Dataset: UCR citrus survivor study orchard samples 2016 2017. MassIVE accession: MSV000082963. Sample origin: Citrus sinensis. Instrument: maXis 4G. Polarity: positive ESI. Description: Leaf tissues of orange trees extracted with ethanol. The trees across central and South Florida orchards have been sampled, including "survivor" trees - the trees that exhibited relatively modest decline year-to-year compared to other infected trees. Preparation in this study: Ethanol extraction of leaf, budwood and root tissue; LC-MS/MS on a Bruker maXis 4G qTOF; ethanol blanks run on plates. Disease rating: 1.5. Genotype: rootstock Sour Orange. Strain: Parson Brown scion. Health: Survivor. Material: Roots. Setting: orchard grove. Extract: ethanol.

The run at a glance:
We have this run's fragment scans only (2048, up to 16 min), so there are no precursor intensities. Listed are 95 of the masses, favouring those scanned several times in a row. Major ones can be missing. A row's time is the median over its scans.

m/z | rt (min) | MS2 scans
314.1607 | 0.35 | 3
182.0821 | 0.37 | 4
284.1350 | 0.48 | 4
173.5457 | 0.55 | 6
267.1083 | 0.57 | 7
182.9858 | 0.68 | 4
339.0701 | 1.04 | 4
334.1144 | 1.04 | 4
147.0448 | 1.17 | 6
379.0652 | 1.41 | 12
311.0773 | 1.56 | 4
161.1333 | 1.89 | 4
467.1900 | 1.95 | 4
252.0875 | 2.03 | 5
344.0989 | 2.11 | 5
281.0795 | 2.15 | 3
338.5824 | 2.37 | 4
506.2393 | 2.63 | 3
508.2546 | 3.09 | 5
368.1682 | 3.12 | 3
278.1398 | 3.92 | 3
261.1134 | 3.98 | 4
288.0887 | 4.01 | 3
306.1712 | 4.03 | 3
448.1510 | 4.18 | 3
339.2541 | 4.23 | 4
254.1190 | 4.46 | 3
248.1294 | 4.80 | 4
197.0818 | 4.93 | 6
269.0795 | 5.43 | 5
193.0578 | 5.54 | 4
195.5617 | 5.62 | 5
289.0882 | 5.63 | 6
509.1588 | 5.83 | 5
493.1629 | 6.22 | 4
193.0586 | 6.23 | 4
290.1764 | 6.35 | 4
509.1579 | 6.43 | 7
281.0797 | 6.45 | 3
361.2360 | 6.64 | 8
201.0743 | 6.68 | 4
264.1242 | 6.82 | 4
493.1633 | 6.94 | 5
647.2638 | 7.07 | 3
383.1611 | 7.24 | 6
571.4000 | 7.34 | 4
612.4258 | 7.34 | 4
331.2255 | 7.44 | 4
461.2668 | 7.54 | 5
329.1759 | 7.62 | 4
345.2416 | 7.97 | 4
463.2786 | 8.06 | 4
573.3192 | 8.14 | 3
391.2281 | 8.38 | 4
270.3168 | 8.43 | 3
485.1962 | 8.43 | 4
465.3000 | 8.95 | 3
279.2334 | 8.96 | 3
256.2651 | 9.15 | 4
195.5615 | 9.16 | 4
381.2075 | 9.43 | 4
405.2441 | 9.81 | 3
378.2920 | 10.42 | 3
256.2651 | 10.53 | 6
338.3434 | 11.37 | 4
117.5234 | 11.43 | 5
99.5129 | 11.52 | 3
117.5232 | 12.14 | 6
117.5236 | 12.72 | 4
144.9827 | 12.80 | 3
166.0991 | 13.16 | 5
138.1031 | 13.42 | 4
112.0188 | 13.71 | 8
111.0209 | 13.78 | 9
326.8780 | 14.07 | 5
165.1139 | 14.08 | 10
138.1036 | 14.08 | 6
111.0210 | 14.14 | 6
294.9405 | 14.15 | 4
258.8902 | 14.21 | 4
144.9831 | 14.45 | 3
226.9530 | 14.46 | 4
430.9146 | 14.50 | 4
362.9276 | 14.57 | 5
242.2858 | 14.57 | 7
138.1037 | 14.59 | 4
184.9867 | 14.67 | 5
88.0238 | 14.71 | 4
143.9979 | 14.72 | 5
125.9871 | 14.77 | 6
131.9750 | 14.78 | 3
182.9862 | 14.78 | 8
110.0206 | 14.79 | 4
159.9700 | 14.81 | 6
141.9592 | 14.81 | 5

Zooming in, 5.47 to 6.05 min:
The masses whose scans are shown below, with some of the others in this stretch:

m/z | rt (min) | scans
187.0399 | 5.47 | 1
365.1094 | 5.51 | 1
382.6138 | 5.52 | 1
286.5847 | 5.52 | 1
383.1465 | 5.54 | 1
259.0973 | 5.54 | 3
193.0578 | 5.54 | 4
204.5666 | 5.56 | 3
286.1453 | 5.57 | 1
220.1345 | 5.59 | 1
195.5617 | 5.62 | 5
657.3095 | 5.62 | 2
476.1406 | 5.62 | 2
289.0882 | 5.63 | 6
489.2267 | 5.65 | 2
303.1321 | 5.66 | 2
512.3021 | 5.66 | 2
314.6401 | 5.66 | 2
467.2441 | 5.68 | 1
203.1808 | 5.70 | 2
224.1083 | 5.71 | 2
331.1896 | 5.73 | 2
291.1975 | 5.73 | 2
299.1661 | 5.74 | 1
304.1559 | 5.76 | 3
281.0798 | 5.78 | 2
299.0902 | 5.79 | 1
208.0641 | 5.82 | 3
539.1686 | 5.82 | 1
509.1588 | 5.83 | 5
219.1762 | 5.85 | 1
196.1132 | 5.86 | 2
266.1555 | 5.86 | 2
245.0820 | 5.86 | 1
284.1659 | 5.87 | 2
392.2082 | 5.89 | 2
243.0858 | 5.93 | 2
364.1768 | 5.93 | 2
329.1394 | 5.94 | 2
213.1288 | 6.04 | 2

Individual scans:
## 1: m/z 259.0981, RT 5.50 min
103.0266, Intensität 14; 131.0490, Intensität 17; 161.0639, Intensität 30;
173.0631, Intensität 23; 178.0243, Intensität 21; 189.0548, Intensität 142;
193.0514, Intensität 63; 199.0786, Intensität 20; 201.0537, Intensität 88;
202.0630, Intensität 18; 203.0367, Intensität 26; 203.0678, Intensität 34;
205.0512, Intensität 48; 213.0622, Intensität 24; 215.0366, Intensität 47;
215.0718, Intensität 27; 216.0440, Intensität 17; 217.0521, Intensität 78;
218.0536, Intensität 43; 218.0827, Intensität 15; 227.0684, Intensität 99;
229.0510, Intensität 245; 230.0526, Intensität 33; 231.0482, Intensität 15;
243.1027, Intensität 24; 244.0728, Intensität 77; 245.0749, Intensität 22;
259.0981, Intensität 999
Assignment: Ion C15H15O4+, likely [M+H]+ of C15H14O4; structure open. Confidence 0.87.
Chance of each structure for C15H14O4 [M+H]+: 24% Xanthoxyletin, COc1c2c(cc3oc(=O)ccc13)OC(C)(C)C=C2; 7% 5-Methoxyseselin, COc1cc2c(c3oc(=O)ccc13)C=CC(C)(C)O2; 69% something else
Fragment ions: m/z 131.0490 C9H7O+; m/z 189.0548 C11H9O3+ (loss of C4H6O); m/z 193.0514 C10H9O4+ (loss of C5H6); m/z 203.0367 C11H7O4+ (loss of C4H8); m/z 205.0512 C11H9O4+ (loss of C4H6); m/z 215.0366 C12H7O4+ (loss of C3H8); m/z 215.0718 C13H11O3+ (loss of C2H4O); m/z 217.0521 C12H9O4+ (loss of C3H6); m/z 229.0510 C13H9O4+ (loss of C2H6); m/z 259.0981 C15H15O4+ precursor

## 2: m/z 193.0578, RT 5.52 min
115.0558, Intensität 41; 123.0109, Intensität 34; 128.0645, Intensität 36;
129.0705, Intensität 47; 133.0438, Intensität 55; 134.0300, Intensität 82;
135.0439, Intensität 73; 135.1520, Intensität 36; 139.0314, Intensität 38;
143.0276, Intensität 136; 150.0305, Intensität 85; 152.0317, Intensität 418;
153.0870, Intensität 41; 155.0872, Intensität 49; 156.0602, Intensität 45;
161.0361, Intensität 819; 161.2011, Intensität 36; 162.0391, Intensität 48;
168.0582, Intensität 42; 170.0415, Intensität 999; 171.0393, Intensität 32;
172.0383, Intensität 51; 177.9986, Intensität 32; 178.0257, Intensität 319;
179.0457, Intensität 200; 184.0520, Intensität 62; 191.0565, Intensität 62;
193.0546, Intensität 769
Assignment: Reads as calcium adduct ion (CaC6H17O2S+). Confidence 0.59.

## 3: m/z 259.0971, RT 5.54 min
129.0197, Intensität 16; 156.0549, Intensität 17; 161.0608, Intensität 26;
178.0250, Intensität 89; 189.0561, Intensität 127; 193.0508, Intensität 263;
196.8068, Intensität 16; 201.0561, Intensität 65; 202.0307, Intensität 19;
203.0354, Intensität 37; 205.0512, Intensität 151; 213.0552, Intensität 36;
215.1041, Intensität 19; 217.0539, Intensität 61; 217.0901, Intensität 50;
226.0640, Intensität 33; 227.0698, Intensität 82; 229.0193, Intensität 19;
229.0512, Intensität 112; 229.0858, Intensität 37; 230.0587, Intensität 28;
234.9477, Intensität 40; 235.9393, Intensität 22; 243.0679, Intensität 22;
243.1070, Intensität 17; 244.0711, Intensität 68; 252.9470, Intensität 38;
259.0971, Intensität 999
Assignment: The ion is C15H15O4+. Confidence 1.00.
Fragment ions: m/z 129.0197 C5H5O4+; m/z 161.0608 C10H9O2+ (loss of C5H6O2); m/z 189.0561 C11H9O3+ (loss of C4H6O); m/z 193.0508 C10H9O4+ (loss of C5H6); m/z 201.0561 C12H9O3+ (loss of C3H6O); m/z 203.0354 C11H7O4+ (loss of C4H8); m/z 205.0512 C11H9O4+ (loss of C4H6); m/z 213.0552 C13H9O3+ (loss of C2H6O); m/z 227.0698 C14H11O3+ (loss of CH4O); m/z 229.0512 C13H9O4+ (loss of C2H6); m/z 229.0858 C14H13O3+ (loss of CH2O); m/z 243.0679 C14H11O4+ (loss of CH4); m/z 259.0971 C15H15O4+ precursor

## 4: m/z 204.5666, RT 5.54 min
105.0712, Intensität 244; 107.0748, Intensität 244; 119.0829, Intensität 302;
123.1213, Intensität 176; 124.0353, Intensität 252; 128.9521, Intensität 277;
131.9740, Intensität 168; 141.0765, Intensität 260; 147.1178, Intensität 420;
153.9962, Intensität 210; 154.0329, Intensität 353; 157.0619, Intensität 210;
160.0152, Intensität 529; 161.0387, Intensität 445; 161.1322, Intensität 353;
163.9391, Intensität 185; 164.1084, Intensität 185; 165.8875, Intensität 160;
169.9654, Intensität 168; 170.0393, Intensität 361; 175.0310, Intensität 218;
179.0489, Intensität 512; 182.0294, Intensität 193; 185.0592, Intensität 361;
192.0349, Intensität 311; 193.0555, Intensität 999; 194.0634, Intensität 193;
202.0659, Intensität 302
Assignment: Formula: undetermined. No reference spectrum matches.

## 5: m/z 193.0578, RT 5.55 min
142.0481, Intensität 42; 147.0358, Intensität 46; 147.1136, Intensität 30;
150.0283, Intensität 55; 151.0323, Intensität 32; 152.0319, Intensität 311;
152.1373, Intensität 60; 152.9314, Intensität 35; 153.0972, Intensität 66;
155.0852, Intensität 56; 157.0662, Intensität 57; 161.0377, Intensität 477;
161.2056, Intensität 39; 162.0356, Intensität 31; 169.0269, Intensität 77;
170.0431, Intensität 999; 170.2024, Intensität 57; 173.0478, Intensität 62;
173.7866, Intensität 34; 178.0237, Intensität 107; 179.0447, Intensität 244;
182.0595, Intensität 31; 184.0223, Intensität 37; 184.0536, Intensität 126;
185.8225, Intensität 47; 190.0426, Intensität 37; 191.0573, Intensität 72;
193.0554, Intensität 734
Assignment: Reads as calcium adduct ion (CaC6H17O2S+). Confidence 0.59.

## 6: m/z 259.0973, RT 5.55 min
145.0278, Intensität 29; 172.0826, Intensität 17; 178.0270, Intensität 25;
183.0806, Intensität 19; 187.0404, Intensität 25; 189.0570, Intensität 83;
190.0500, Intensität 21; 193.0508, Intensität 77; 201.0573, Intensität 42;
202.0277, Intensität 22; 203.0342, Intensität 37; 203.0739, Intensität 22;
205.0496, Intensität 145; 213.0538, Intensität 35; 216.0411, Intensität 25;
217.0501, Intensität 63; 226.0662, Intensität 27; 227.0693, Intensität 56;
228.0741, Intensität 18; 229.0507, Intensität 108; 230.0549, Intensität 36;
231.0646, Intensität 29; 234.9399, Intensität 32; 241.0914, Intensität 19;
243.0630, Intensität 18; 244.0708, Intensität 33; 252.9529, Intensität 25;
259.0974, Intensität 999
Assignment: The ion is C15H15O4+. Confidence 1.00.
Fragment ions: m/z 145.0278 C9H5O2+; m/z 183.0806 C13H11O+ (loss of C2H4O3); m/z 187.0404 C11H7O3+ (loss of C4H8O); m/z 189.0570 C11H9O3+ (loss of C4H6O); m/z 193.0508 C10H9O4+ (loss of C5H6); m/z 201.0573 C12H9O3+ (loss of C3H6O); m/z 203.0342 C11H7O4+ (loss of C4H8); m/z 205.0496 C11H9O4+ (loss of C4H6); m/z 217.0501 C12H9O4+ (loss of C3H6); m/z 229.0507 C13H9O4+ (loss of C2H6); m/z 231.0646 C13H11O4+ (loss of C2H4); m/z 259.0974 C15H15O4+ precursor

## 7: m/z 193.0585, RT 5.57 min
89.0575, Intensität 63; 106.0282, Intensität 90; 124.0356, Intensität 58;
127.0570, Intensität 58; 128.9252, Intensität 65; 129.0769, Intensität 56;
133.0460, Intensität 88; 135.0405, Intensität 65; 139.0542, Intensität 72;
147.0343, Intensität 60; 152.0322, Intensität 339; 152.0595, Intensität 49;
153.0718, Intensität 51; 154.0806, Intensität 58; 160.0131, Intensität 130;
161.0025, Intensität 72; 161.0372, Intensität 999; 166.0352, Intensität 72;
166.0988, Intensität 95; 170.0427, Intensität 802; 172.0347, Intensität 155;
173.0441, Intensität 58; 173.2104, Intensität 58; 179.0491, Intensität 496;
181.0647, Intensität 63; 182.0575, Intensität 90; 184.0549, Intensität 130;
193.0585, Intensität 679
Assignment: Reads as calcium adduct ion (CaC6H17O2S+). Confidence 0.65.

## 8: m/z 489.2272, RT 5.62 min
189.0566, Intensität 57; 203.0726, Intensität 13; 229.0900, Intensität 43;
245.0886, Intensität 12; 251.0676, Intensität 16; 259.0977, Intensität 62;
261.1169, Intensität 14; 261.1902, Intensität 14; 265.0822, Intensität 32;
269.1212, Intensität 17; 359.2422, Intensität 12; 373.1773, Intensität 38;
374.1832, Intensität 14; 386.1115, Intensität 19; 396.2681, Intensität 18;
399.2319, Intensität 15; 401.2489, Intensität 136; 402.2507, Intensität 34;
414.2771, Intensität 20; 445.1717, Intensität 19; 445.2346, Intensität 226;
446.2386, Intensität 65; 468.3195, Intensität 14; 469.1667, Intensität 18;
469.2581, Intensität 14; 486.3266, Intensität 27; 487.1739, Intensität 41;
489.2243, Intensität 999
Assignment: Ion C28H34NaO6+, likely [M+Na]+ of C28H34O6; structure open. Confidence 0.92.
Fragment ions: m/z 189.0566 C11H9O3+; m/z 203.0726 C12H11O3+; m/z 251.0676 C14H12NaO3+; m/z 269.1212 C17H17O3+; m/z 373.1773 C23H26NaO3+; m/z 445.2346 C27H34NaO4+ (loss of CO2); m/z 489.2243 C28H34NaO6+ precursor

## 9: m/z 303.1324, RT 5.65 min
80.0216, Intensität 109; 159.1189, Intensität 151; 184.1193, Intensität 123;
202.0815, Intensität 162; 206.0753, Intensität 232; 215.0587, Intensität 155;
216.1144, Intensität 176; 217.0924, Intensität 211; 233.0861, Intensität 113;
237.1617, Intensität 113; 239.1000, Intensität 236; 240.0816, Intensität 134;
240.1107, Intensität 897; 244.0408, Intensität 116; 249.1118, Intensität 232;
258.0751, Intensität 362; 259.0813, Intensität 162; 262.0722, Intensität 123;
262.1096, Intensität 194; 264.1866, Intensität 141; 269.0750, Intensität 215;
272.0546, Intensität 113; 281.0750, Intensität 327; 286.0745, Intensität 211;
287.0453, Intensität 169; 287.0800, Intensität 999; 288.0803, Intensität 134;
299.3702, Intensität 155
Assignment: Precursor loses C2H7N to 258.0751. Formula: undetermined. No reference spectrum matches.

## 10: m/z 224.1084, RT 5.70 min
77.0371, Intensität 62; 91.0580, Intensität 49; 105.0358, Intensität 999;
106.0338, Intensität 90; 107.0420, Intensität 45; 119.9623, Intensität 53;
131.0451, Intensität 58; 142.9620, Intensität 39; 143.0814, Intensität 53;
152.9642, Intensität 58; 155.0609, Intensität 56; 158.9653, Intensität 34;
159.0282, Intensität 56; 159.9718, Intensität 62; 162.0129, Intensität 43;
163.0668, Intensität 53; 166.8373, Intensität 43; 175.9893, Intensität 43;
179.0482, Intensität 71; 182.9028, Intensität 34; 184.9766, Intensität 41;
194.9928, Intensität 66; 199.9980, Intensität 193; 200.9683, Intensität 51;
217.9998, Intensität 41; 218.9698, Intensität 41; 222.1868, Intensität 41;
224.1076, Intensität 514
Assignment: The ion is C15H14NO+. A better scan would help confirm this. Some main peaks are unassigned, so the spectrum may be mixed.

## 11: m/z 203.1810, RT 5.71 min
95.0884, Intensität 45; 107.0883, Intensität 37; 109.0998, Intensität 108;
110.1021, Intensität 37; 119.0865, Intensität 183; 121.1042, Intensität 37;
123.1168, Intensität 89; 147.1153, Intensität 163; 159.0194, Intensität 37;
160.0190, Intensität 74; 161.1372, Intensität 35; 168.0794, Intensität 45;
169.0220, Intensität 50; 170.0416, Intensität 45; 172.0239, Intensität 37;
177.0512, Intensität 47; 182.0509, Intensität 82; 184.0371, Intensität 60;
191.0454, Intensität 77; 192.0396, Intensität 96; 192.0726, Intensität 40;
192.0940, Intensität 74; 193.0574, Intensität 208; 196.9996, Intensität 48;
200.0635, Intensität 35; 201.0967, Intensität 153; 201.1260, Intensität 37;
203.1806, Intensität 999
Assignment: The ion is C15H23+. A better scan would help confirm this.

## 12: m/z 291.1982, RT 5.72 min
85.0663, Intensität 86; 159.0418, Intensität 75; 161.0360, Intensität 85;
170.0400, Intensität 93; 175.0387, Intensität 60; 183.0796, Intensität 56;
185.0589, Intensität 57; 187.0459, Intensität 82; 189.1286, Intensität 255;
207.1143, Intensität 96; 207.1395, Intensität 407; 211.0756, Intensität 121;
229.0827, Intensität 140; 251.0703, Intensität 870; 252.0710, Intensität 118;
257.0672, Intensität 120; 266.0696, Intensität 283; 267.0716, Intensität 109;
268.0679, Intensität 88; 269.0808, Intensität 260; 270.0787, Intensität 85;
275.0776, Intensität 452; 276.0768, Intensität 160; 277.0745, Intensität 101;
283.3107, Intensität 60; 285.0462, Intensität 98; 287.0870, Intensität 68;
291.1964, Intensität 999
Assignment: Best ion formula, uncertain: C18H27O3+. A better scan would help confirm this. Some main peaks are unassigned, so the spectrum may be mixed.

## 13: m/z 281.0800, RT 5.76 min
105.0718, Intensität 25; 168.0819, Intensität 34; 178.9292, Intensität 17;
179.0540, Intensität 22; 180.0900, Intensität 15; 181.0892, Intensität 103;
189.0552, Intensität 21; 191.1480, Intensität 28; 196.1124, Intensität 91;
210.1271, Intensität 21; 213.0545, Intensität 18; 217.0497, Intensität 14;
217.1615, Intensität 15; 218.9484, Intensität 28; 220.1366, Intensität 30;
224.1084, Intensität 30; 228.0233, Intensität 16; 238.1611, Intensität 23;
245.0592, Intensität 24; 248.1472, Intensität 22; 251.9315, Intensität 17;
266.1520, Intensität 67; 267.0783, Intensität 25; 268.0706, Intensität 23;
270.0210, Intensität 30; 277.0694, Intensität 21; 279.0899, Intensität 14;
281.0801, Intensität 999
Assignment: Best ion formula, uncertain: C15H14NaO4+. A better scan would help confirm this.

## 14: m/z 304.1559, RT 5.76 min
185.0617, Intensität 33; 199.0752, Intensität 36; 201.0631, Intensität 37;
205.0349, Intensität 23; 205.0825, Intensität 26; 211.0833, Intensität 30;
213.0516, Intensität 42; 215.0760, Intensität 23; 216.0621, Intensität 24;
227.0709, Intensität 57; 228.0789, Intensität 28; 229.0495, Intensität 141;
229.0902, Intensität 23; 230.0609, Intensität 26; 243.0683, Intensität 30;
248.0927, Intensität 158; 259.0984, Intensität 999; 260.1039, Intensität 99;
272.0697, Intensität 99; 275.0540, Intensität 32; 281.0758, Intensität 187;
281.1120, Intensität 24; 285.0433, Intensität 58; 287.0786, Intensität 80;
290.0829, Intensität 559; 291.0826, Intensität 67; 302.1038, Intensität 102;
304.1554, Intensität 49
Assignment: Best ion formula, uncertain: C17H22NO4+. Confidence 0.73.
Fragment ions: m/z 227.0709 C14H11O3+; m/z 248.0927 C13H14NO4+ (loss of C4H8); m/z 259.0984 C15H15O4+ (loss of C2H7N); m/z 304.1554 C17H22NO4+ precursor

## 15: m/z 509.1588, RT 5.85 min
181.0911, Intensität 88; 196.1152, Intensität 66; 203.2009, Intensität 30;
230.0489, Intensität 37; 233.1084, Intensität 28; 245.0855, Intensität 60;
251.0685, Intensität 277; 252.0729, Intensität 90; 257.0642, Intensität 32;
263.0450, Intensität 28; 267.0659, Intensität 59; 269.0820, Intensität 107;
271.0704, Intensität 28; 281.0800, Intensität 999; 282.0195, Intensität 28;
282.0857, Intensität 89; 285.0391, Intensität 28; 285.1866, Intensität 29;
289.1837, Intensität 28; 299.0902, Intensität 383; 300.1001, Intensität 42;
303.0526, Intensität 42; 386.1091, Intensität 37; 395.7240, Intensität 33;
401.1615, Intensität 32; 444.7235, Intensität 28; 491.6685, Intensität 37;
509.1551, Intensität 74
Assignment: Best ion formula, uncertain: C29H26NaO7+. A better scan would help confirm this. Confidence 0.68.
Fragment ions: m/z 251.0685 C14H12NaO3+; m/z 299.0902 C15H16NaO5+; m/z 303.0526 C15H11O7+; m/z 509.1551 C29H26NaO7+ precursor

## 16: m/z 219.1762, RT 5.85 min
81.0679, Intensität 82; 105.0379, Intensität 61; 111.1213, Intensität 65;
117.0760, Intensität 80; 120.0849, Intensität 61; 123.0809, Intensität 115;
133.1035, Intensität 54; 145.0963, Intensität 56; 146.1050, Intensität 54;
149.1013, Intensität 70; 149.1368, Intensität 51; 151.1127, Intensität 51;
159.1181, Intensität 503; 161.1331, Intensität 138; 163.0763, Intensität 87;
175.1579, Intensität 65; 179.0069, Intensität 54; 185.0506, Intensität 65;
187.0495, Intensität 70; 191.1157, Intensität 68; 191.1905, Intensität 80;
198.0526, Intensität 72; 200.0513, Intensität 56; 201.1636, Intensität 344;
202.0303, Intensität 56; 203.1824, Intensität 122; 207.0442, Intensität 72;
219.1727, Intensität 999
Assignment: Formula candidates: C15H23O+, score 0.69. Assuming C15H23O+: assigned product ions: 201.1636 C15H21+, 161.1331 C12H17+, 159.1181 C12H15+, 151.1127 C10H15O+, 123.0809 C8H11O+. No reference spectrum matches.

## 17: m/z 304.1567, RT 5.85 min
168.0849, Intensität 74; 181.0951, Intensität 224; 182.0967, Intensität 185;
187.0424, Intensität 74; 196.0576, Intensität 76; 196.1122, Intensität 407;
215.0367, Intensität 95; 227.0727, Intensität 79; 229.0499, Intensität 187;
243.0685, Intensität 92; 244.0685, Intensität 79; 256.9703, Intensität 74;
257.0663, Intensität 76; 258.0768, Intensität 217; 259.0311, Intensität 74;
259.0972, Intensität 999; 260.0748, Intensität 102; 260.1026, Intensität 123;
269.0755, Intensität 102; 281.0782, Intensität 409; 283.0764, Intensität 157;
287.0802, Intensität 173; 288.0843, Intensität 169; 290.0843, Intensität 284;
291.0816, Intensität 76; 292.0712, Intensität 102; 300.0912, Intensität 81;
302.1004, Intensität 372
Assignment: Best ion formula, uncertain: C17H22NO4+. A better scan would help confirm this. Some main peaks are unassigned, so the spectrum may be mixed.

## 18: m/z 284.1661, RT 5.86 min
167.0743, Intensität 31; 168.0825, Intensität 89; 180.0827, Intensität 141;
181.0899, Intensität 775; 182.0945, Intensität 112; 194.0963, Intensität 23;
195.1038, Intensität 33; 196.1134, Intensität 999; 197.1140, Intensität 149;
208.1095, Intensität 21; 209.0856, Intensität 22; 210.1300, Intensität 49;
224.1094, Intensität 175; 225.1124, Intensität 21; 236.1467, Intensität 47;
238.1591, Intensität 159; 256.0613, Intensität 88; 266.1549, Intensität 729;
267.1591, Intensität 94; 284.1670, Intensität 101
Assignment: Ion C18H22NO2+, likely [M+H]+ of C18H21NO2; structure open. Confidence 0.91.
Fragment ions: m/z 168.0825 C12H10N+; m/z 180.0827 C13H10N+; m/z 196.1134 C14H14N+ (loss of C4H8O2); m/z 210.1300 C15H16N+ (loss of C3H6O2); m/z 224.1094 C15H14NO+ (loss of C3H8O); m/z 236.1467 C17H18N+ (loss of CH4O2); m/z 238.1591 C17H20N+ (loss of CH2O2); m/z 266.1549 C18H20NO+ (loss of H2O); m/z 284.1670 C18H22NO2+ precursor

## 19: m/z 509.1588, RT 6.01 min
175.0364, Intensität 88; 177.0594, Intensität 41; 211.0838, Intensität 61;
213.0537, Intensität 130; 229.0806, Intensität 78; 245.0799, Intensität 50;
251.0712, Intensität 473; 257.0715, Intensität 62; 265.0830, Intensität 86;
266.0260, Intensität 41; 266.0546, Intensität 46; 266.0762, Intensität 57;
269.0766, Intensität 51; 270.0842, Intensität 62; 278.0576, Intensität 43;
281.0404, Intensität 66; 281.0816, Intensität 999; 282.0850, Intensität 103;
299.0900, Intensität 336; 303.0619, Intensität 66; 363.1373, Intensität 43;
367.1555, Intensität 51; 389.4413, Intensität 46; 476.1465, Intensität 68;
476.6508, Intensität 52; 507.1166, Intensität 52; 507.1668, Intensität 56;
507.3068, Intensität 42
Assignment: Ion C29H26NaO7+, likely [M+Na]+ of C29H26O7; structure open. A better scan would help confirm this. Confidence 0.86.
Fragment ions: m/z 175.0364 C8H8NaO3+; m/z 211.0838 C7H15O7+; m/z 213.0537 C11H10NaO3+; m/z 245.0799 C12H14NaO4+; m/z 265.0830 C15H14NaO3+; m/z 299.0900 C15H16NaO5+; m/z 303.0619 C17H12NaO4+

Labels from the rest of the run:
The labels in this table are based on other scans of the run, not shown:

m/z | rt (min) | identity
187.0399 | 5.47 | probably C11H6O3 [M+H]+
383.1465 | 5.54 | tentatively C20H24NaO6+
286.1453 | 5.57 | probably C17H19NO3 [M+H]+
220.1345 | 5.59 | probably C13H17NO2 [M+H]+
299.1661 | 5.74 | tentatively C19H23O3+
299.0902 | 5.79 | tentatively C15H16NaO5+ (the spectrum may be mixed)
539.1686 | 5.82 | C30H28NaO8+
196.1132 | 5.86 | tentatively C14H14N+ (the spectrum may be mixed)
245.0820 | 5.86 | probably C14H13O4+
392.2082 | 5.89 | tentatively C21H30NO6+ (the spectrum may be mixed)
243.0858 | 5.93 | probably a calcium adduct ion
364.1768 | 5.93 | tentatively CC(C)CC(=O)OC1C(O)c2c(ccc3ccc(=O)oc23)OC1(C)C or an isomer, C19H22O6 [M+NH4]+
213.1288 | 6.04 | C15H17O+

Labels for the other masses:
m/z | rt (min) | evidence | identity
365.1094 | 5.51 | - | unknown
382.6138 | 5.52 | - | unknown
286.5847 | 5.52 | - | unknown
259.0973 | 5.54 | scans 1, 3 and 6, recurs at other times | probably C15H14O4 [M+H]+ (perhaps background, or a peak's tail)
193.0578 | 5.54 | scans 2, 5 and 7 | probably a calcium adduct ion
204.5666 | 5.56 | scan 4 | unknown
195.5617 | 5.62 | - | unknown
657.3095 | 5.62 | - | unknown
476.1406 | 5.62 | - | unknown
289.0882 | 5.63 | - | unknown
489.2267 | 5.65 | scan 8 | probably C28H34O6 [M+Na]+
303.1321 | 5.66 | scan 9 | unknown
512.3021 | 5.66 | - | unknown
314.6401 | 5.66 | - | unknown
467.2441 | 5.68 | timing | probably [M+H]+ of the molecule that gives 489.2267 (C28H34O6)
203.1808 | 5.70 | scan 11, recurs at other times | probably C15H23+ (perhaps background, or a peak's tail)
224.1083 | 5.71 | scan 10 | probably C15H14NO+ (the spectrum may be mixed)
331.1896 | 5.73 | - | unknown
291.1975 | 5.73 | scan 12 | tentatively C18H27O3+ (the spectrum may be mixed)
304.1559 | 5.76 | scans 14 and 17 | tentatively C17H22NO4+
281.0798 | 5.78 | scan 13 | tentatively C15H14NaO4+
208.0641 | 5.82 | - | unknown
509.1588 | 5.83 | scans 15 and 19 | probably C29H26O7 [M+Na]+
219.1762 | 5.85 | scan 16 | unknown
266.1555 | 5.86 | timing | probably [M+H-H2O]+ of the molecule that gives 284.1659 (C18H21NO2)
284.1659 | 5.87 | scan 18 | probably C18H21NO2 [M+H]+
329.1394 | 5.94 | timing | probably [M+H-H2O]+ of the molecule that gives 364.1768 (C19H22O6)

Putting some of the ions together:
- At 5.65 min, 2 masses probably come from one molecule, C28H34O6: 489.2267 [M+Na]+ and 467.2441 [M+H]+.
- At 5.87 min, 2 masses probably come from one molecule, C18H21NO2: 284.1659 [M+H]+ and 266.1555 [M+H-H2O]+.
- At 5.93 min, 2 masses probably come from one molecule, tentatively CC(C)CC(=O)OC1C(O)c2c(ccc3ccc(=O)oc23)OC1(C)C or an isomer (C19H22O6): 364.1768 [M+NH4]+ and 329.1394 [M+H-H2O]+.